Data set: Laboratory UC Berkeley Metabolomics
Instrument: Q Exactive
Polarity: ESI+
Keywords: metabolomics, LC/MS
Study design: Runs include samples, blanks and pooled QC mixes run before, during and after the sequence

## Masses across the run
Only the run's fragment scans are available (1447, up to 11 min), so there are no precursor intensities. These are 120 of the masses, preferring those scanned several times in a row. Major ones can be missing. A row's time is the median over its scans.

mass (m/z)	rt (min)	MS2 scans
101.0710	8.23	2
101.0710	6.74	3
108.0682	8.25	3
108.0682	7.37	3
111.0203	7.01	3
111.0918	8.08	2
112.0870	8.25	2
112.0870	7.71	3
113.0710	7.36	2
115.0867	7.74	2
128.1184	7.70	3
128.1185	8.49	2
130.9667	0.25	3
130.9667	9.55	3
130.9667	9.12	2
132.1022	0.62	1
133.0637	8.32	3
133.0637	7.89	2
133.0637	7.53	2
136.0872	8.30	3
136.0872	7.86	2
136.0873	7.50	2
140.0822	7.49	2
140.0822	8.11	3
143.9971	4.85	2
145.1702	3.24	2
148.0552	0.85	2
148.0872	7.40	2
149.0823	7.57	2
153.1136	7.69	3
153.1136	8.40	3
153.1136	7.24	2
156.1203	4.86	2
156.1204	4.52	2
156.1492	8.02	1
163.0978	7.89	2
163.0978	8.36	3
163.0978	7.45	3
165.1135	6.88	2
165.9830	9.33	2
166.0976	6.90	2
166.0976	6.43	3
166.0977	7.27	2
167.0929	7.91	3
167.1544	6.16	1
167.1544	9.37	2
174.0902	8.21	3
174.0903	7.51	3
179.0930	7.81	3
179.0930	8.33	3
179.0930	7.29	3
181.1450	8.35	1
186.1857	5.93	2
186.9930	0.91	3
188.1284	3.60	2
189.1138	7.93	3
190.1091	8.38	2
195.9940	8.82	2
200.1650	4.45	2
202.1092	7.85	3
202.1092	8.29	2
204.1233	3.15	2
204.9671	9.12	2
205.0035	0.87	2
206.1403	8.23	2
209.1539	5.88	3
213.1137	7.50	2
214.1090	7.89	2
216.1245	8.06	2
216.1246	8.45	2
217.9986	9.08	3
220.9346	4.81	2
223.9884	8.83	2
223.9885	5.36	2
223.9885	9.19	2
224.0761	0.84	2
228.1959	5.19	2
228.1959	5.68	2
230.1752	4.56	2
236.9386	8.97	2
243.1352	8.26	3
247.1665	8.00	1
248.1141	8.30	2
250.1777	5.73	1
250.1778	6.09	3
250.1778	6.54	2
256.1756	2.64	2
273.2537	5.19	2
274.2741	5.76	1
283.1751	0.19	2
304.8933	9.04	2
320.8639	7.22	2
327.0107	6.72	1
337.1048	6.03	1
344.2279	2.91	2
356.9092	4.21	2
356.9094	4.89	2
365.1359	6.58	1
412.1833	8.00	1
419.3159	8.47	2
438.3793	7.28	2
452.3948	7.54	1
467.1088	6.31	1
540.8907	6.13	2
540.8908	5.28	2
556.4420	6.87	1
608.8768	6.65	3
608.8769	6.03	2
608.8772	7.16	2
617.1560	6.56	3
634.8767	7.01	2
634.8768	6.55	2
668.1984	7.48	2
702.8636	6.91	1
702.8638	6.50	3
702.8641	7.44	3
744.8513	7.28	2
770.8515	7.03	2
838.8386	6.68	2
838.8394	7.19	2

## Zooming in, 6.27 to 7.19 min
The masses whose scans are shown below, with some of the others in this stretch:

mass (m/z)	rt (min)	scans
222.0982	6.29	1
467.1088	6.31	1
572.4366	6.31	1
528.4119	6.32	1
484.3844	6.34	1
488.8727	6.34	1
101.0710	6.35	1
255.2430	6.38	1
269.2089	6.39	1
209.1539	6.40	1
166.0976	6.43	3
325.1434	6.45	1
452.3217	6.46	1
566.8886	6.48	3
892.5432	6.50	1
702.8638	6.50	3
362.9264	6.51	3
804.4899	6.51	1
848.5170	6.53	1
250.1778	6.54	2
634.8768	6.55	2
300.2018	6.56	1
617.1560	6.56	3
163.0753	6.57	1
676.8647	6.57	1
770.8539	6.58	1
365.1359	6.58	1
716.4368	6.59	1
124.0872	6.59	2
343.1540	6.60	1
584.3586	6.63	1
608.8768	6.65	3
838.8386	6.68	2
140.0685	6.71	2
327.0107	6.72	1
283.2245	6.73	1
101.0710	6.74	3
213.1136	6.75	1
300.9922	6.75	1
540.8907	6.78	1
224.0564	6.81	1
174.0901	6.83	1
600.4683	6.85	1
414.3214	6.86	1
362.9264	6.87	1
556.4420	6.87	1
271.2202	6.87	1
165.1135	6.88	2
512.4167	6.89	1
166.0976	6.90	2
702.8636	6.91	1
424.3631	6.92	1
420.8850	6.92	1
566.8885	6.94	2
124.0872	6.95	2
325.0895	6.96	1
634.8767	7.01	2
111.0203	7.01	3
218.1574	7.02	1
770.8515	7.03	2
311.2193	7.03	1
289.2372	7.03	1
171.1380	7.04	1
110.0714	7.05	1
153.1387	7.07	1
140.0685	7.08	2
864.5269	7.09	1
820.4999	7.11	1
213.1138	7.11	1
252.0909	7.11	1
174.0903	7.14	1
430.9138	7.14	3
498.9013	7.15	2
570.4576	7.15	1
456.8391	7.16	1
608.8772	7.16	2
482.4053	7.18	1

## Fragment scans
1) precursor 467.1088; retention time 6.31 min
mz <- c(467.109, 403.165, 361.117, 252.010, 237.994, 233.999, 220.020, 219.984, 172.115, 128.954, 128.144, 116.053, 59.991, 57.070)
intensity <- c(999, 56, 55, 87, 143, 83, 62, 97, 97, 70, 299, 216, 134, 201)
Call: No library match. Formula: undetermined. By mass alone: 128.144 C8H18N+, 57.070 C4H9+.

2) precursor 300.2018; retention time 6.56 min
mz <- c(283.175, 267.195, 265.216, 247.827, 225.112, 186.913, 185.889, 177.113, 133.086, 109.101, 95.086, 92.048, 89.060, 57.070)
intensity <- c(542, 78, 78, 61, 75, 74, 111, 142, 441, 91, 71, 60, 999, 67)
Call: C12H26O7, seen as [M+NH4]+; assigned to Hexaethylene glycol, OCCOCCOCCOCCOCCOCCO. Class: Organooxygen compounds.
Peaks:
283.175 C12H27O7+ (loss of NH3)
133.086 C6H13O3+ from *CCOCCOCCO
109.101 C8H13+
95.086 C7H11+
89.060 C4H9O2+ from *CCOCCO
57.070 C4H9+
Structure candidates for C12H26O7 [M+NH4]+, most likely first:
Hexaethylene glycol, OCCOCCOCCOCCOCCOCCO (91%)
something else (9%)

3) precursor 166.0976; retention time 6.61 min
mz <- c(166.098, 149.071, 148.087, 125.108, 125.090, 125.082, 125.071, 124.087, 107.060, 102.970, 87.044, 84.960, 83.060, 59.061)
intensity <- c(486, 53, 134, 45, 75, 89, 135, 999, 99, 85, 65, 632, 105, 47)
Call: Likely formula C8H11N3O ([M+H]+, ion C8H12N3O+).
Peaks:
166.098 precursor
149.071 C8H9N2O+ (loss of NH3)
148.087 C8H10N3+ (loss of H2O)
125.071 C6H9N2O+ (loss of C2H3N)
124.087 C6H10N3+ (loss of C2H2O)
107.060 C6H7N2+ (loss of C2H5NO)
83.060 C4H7N2+ (loss of C4H5NO)
59.061 C2H7N2+
Structure candidates for C8H11N3O [M+H]+, most likely first:
N-(2,4-diaminophenyl)acetamide, CC(=O)Nc1ccc(N)cc1N (8%)
CC(=O)Nc1cnc(C)nc1C (in silico) (5%)
N-(2,5-dimethylpyrimidin-4-yl)acetamide, CC(=O)Nc1nc(C)ncc1C (in silico) (3%)
something else (84%)

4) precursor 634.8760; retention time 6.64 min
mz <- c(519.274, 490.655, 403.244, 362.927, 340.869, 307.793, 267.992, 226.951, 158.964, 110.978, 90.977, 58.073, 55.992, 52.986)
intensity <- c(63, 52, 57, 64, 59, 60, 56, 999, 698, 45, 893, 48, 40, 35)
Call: Reads as salt cluster ion.

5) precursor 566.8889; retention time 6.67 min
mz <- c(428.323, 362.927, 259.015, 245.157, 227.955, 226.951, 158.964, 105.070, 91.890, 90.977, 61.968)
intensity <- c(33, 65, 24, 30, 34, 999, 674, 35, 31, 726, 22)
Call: Reads as salt cluster ion.

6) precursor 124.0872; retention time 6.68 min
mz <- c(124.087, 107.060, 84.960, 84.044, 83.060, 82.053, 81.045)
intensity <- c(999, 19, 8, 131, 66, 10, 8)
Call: The ion is C6H10N3+.

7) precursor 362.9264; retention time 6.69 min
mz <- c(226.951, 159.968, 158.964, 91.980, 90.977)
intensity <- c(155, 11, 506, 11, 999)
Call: Reads as salt cluster ion.

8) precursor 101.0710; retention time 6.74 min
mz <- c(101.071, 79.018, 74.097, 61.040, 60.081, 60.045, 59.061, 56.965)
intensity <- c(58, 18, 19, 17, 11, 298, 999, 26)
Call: Likely formula C4H8N2O ([M+H]+, ion C4H9N2O+).
Peaks:
101.071 precursor
60.045 C2H6NO+ (loss of C2H3N)
59.061 C2H7N2+ (loss of C2H2O)
Structure candidates for C4H8N2O [M+H]+, most likely first:
N-(1-aminoethenyl)acetamide, C=C(N)NC(C)=O (19%)
N-(methyliminomethyl)acetamide, CN=CNC(C)=O (7%)
something else (74%)

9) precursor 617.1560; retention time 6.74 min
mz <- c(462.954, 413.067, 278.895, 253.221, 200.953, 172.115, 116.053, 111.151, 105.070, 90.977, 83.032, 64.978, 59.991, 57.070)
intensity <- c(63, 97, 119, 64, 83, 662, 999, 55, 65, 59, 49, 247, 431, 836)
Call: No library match. Formula: undetermined. By mass alone: 105.070 C8H9+, 57.070 C4H9+.

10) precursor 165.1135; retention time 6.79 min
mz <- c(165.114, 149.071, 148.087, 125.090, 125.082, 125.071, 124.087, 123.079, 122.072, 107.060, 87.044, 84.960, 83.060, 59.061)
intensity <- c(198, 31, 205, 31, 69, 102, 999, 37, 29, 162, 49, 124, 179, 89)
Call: The ion is C8H13N4+.
Peaks:
165.114 precursor
148.087 C8H10N3+ (loss of NH3)
125.082 C5H9N4+ (loss of C3H4)
124.087 C6H10N3+ (loss of C2H3N)
107.060 C6H7N2+ (loss of C2H6N2)
83.060 C4H7N2+ (loss of C4H6N2)
59.061 C2H7N2+

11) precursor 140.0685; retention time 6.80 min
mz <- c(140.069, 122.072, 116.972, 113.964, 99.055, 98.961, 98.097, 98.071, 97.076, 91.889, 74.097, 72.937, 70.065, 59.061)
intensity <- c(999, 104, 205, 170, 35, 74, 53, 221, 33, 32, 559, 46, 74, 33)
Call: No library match. Formula: undetermined. By mass alone: 99.055 C4H7N2O+, 98.071 C4H8N3+, 70.065 C4H8N+, 59.061 C2H7N2+.

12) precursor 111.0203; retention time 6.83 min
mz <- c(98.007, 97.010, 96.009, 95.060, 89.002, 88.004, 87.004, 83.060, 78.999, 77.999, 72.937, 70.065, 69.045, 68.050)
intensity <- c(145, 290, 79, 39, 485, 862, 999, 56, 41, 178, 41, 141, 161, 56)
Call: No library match. Formula: undetermined.

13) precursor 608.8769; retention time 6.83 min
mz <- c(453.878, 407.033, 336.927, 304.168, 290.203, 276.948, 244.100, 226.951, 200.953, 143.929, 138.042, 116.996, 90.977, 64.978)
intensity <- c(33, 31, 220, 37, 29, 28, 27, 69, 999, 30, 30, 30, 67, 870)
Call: Reads as inorganic or metal-containing ion.

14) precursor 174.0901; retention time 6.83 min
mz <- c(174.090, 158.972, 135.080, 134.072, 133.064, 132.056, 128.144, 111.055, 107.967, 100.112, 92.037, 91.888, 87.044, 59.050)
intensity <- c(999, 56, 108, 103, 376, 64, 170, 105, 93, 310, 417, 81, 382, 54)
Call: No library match. Formula: undetermined. By mass alone: 134.072 C7H8N3+, 132.056 C7H6N3+, 100.112 C6H14N+, 59.050 C3H7O+.

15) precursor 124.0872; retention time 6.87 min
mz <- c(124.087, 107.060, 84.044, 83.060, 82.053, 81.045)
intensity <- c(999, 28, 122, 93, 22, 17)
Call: The ion is C6H10N3+. Class: Diazines.
Peaks:
124.087 precursor
107.060 C6H7N2+ (loss of NH3)
83.060 C4H7N2+ (loss of C2H3N)
81.045 C4H5N2+ (loss of C2H5N)

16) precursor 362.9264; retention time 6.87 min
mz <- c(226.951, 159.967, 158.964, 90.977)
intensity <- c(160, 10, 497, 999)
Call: Reads as salt cluster ion.

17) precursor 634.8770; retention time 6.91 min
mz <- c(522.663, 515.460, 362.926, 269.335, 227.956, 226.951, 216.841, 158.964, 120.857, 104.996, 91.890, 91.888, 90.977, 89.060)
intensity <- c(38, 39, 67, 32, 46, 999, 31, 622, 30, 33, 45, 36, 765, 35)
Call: Reads as salt cluster ion.

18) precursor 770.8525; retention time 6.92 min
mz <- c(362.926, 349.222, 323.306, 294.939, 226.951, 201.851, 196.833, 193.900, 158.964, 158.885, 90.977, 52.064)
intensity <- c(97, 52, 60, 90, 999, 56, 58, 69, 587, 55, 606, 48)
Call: Reads as salt cluster ion. A better scan would help confirm this.

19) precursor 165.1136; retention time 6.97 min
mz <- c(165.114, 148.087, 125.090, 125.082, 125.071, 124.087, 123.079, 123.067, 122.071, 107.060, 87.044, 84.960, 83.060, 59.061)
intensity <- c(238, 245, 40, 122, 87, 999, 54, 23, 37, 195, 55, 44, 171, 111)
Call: The ion is C8H13N4+.
Peaks:
165.114 precursor
148.087 C8H10N3+ (loss of NH3)
125.082 C5H9N4+ (loss of C3H4)
124.087 C6H10N3+ (loss of C2H3N)
107.060 C6H7N2+ (loss of C2H6N2)
83.060 C4H7N2+ (loss of C4H6N2)
59.061 C2H7N2+

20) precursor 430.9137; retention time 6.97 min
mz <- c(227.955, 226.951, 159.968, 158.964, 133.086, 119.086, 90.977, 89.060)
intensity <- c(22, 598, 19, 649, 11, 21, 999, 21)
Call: Reads as salt cluster ion.

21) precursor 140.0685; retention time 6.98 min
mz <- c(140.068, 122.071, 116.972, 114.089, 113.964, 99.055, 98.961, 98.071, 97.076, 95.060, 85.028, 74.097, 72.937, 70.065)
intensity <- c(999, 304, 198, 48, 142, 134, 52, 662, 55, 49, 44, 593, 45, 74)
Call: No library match. Formula: undetermined. By mass alone: 99.055 C4H7N2O+, 98.071 C4H8N3+, 95.060 C5H7N2+, 70.065 C4H8N+.

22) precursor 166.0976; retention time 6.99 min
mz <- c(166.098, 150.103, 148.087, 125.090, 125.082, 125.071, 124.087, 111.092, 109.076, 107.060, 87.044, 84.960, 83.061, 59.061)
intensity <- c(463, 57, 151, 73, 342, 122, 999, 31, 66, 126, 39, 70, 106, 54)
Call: Likely formula C8H11N3O ([M+H]+, ion C8H12N3O+).
Peaks:
166.098 precursor
148.087 C8H10N3+ (loss of H2O)
125.071 C6H9N2O+ (loss of C2H3N)
124.087 C6H10N3+ (loss of C2H2O)
109.076 C6H9N2+ (loss of C2H3NO)
107.060 C6H7N2+ (loss of C2H5NO)
83.061 C4H7N2+ (loss of C4H5NO)
59.061 C2H7N2+
Structure candidates for C8H11N3O [M+H]+, most likely first:
N-(2,5-dimethylpyrimidin-4-yl)acetamide, CC(=O)Nc1nc(C)ncc1C (in silico) (9%)
CC(=O)Nc1cnc(C)nc1C (in silico) (4%)
CC(=O)Nc1nc(C)cnc1C (in silico) (4%)
something else (83%)

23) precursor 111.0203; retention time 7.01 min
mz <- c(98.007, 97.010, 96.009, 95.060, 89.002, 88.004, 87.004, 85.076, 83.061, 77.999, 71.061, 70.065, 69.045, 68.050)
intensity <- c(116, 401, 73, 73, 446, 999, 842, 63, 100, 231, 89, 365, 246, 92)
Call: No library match. Formula: undetermined.

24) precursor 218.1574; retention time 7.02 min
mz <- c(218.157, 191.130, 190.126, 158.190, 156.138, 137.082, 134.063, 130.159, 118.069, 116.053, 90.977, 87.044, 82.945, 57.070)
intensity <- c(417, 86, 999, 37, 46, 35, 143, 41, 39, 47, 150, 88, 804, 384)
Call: [M+H]+ of C11H23NOS; best candidate, uncertain: O-ethyl N,N-dibutylcarbamothioate, CCCCN(CCCC)C(=S)OCC. Class: Organonitrogen compounds.
Peaks:
218.157 precursor
190.126 C9H20NOS+ (loss of C2H4)
156.138 C9H18NO+ (loss of C2H6S)
134.063 C5H12NOS+ (loss of C6H12)
130.159 C8H20N+ (loss of C3H4OS)
116.053 C5H10NS+
57.070 C4H9+
Structure candidates for C11H23NOS [M+H]+, most likely first:
O-ethyl N,N-dibutylcarbamothioate, CCCCN(CCCC)C(=S)OCC (53%)
Butylate, CCSC(=O)N(CC(C)C)CC(C)C (9%)
O-ethyl N,N-bis(2-methylpropyl)carbamothioate, CCOC(=S)N(CC(C)C)CC(C)C (4%)
S-ethyl N,N-dibutylcarbamothioate, CCCCN(CCCC)C(=O)SCC (4%)
something else (30%)

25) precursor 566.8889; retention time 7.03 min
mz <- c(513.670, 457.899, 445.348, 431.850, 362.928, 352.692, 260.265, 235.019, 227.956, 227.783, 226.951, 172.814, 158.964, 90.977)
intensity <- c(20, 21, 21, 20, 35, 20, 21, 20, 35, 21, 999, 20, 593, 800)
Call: Reads as salt cluster ion.

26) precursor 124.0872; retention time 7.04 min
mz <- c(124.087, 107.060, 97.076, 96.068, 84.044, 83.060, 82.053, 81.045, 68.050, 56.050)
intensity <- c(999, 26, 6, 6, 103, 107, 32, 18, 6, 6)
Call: The ion is C6H10N3+.
Peaks:
124.087 precursor
107.060 C6H7N2+ (loss of NH3)
97.076 C5H9N2+ (loss of HCN)
83.060 C4H7N2+ (loss of C2H3N)
81.045 C4H5N2+ (loss of C2H5N)
68.050 C4H6N+ (loss of C2H4N2)
56.050 C3H6N+ (loss of C3H4N2)

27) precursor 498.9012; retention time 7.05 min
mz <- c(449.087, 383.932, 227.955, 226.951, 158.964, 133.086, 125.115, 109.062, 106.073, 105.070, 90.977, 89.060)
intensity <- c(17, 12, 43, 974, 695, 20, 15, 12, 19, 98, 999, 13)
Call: Reads as salt cluster ion.

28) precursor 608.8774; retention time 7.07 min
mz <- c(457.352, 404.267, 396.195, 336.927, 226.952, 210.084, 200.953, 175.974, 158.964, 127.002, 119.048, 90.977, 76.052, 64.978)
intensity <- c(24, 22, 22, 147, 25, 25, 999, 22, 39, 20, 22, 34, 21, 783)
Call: Reads as inorganic or metal-containing ion.

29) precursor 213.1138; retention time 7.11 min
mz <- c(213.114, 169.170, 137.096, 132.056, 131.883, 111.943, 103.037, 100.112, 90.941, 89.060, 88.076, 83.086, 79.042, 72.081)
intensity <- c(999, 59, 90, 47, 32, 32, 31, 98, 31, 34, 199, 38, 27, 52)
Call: Ion formula probably C12H13N4+. This ion alone may not settle the call.

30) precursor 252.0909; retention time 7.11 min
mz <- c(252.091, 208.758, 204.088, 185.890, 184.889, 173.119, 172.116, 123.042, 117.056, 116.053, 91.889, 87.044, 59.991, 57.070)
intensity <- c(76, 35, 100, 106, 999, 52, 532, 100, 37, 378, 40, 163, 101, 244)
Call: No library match. Formula: undetermined. Mass differences fit CH4S to 204.088. By mass alone: 87.044 C4H7O2+, 57.070 C4H9+.

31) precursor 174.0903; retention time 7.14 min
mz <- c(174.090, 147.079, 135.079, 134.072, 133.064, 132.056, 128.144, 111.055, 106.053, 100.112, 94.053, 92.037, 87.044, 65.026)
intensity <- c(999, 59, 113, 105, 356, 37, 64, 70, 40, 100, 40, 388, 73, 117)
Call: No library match. Formula: undetermined. Mass differences fit HCN to 147.079. By mass alone: 134.072 C7H8N3+, 100.112 C6H14N+.

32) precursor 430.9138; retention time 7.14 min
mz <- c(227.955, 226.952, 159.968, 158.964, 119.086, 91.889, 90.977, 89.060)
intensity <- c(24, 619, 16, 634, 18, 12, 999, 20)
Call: Reads as salt cluster ion.

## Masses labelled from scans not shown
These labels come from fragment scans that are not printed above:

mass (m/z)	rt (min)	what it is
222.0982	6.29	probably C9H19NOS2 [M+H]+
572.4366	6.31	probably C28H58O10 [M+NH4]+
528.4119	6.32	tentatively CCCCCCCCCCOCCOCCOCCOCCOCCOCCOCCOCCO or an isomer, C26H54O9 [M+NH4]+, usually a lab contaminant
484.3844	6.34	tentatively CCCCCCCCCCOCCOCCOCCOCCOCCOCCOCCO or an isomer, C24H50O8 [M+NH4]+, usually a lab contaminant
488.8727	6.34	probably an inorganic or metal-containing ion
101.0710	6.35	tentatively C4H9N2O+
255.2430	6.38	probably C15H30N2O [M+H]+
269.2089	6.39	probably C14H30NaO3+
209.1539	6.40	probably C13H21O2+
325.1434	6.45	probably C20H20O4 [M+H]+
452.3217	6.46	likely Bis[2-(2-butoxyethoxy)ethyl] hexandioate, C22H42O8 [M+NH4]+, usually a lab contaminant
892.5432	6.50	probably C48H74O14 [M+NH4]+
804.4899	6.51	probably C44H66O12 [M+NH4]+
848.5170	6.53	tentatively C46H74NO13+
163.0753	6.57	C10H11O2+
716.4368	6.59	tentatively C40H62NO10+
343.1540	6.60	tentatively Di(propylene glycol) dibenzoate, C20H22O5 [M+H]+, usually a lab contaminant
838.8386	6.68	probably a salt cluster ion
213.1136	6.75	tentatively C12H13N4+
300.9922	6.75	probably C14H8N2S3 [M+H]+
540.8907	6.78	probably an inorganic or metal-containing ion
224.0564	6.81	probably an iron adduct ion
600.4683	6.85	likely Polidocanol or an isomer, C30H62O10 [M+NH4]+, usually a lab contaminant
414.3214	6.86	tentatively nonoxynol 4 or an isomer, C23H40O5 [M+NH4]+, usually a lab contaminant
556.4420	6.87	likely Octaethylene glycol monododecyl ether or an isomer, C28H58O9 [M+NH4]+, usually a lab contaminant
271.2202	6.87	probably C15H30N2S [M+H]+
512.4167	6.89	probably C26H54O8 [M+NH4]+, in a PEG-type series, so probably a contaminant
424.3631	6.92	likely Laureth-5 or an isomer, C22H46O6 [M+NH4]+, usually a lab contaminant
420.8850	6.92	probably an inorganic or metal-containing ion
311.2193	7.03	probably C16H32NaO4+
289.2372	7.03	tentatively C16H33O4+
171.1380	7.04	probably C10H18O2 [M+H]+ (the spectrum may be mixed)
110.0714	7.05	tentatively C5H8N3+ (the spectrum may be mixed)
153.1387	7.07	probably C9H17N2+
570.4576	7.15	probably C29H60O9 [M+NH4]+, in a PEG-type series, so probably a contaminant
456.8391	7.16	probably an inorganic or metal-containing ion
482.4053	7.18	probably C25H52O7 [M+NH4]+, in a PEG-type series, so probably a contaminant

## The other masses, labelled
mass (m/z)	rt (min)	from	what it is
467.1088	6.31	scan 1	not assigned
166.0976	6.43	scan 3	probably C8H11N3O [M+H]+
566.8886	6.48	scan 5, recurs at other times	probably a salt cluster ion (perhaps background, or a peak's tail)
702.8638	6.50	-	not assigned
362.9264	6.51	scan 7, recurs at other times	probably a salt cluster ion (perhaps background, or a peak's tail)
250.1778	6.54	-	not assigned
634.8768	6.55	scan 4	probably a salt cluster ion
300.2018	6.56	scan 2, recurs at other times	Hexaethylene glycol, C12H26O7 [M+NH4]+, usually a lab contaminant (perhaps background, or a peak's tail)
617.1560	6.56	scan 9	not assigned
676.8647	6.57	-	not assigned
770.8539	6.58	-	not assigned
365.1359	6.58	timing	probably [M+Na]+ of the molecule that gives 343.1540 (tentatively Di(propylene glycol) dibenzoate), usually a lab contaminant
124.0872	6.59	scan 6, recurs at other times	probably C6H10N3+ (perhaps background, or a peak's tail)
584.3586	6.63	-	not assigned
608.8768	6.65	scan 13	probably an inorganic or metal-containing ion
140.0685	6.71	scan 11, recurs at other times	not assigned (perhaps background, or a peak's tail)
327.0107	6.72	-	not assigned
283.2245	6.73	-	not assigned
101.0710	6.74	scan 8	probably C4H8N2O [M+H]+
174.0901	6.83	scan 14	not assigned
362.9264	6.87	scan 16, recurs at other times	probably a salt cluster ion (perhaps background, or a peak's tail)
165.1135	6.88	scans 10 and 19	C8H13N4+
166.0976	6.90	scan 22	probably C8H11N3O [M+H]+
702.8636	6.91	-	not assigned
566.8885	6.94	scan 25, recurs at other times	probably a salt cluster ion (perhaps background, or a peak's tail)
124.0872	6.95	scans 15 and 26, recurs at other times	C6H10N3+ (perhaps background, or a peak's tail)
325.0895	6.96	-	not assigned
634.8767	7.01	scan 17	probably a salt cluster ion
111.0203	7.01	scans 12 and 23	not assigned
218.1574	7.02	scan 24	tentatively O-ethyl N,N-dibutylcarbamothioate, C11H23NOS [M+H]+
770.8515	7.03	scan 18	probably a salt cluster ion
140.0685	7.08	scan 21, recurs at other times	not assigned (perhaps background, or a peak's tail)
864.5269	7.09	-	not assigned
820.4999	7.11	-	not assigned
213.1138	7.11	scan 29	tentatively C12H13N4+
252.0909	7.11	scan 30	not assigned
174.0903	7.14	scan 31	not assigned
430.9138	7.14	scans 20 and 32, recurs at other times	probably a salt cluster ion (perhaps background, or a peak's tail)
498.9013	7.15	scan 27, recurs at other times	probably a salt cluster ion (perhaps background, or a peak's tail)
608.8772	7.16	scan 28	probably an inorganic or metal-containing ion

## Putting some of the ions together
- At 6.60 min, 2 masses probably come from one molecule, tentatively Di(propylene glycol) dibenzoate (C20H22O5), usually a lab contaminant: 343.1540 [M+H]+ and 365.1359 [M+Na]+.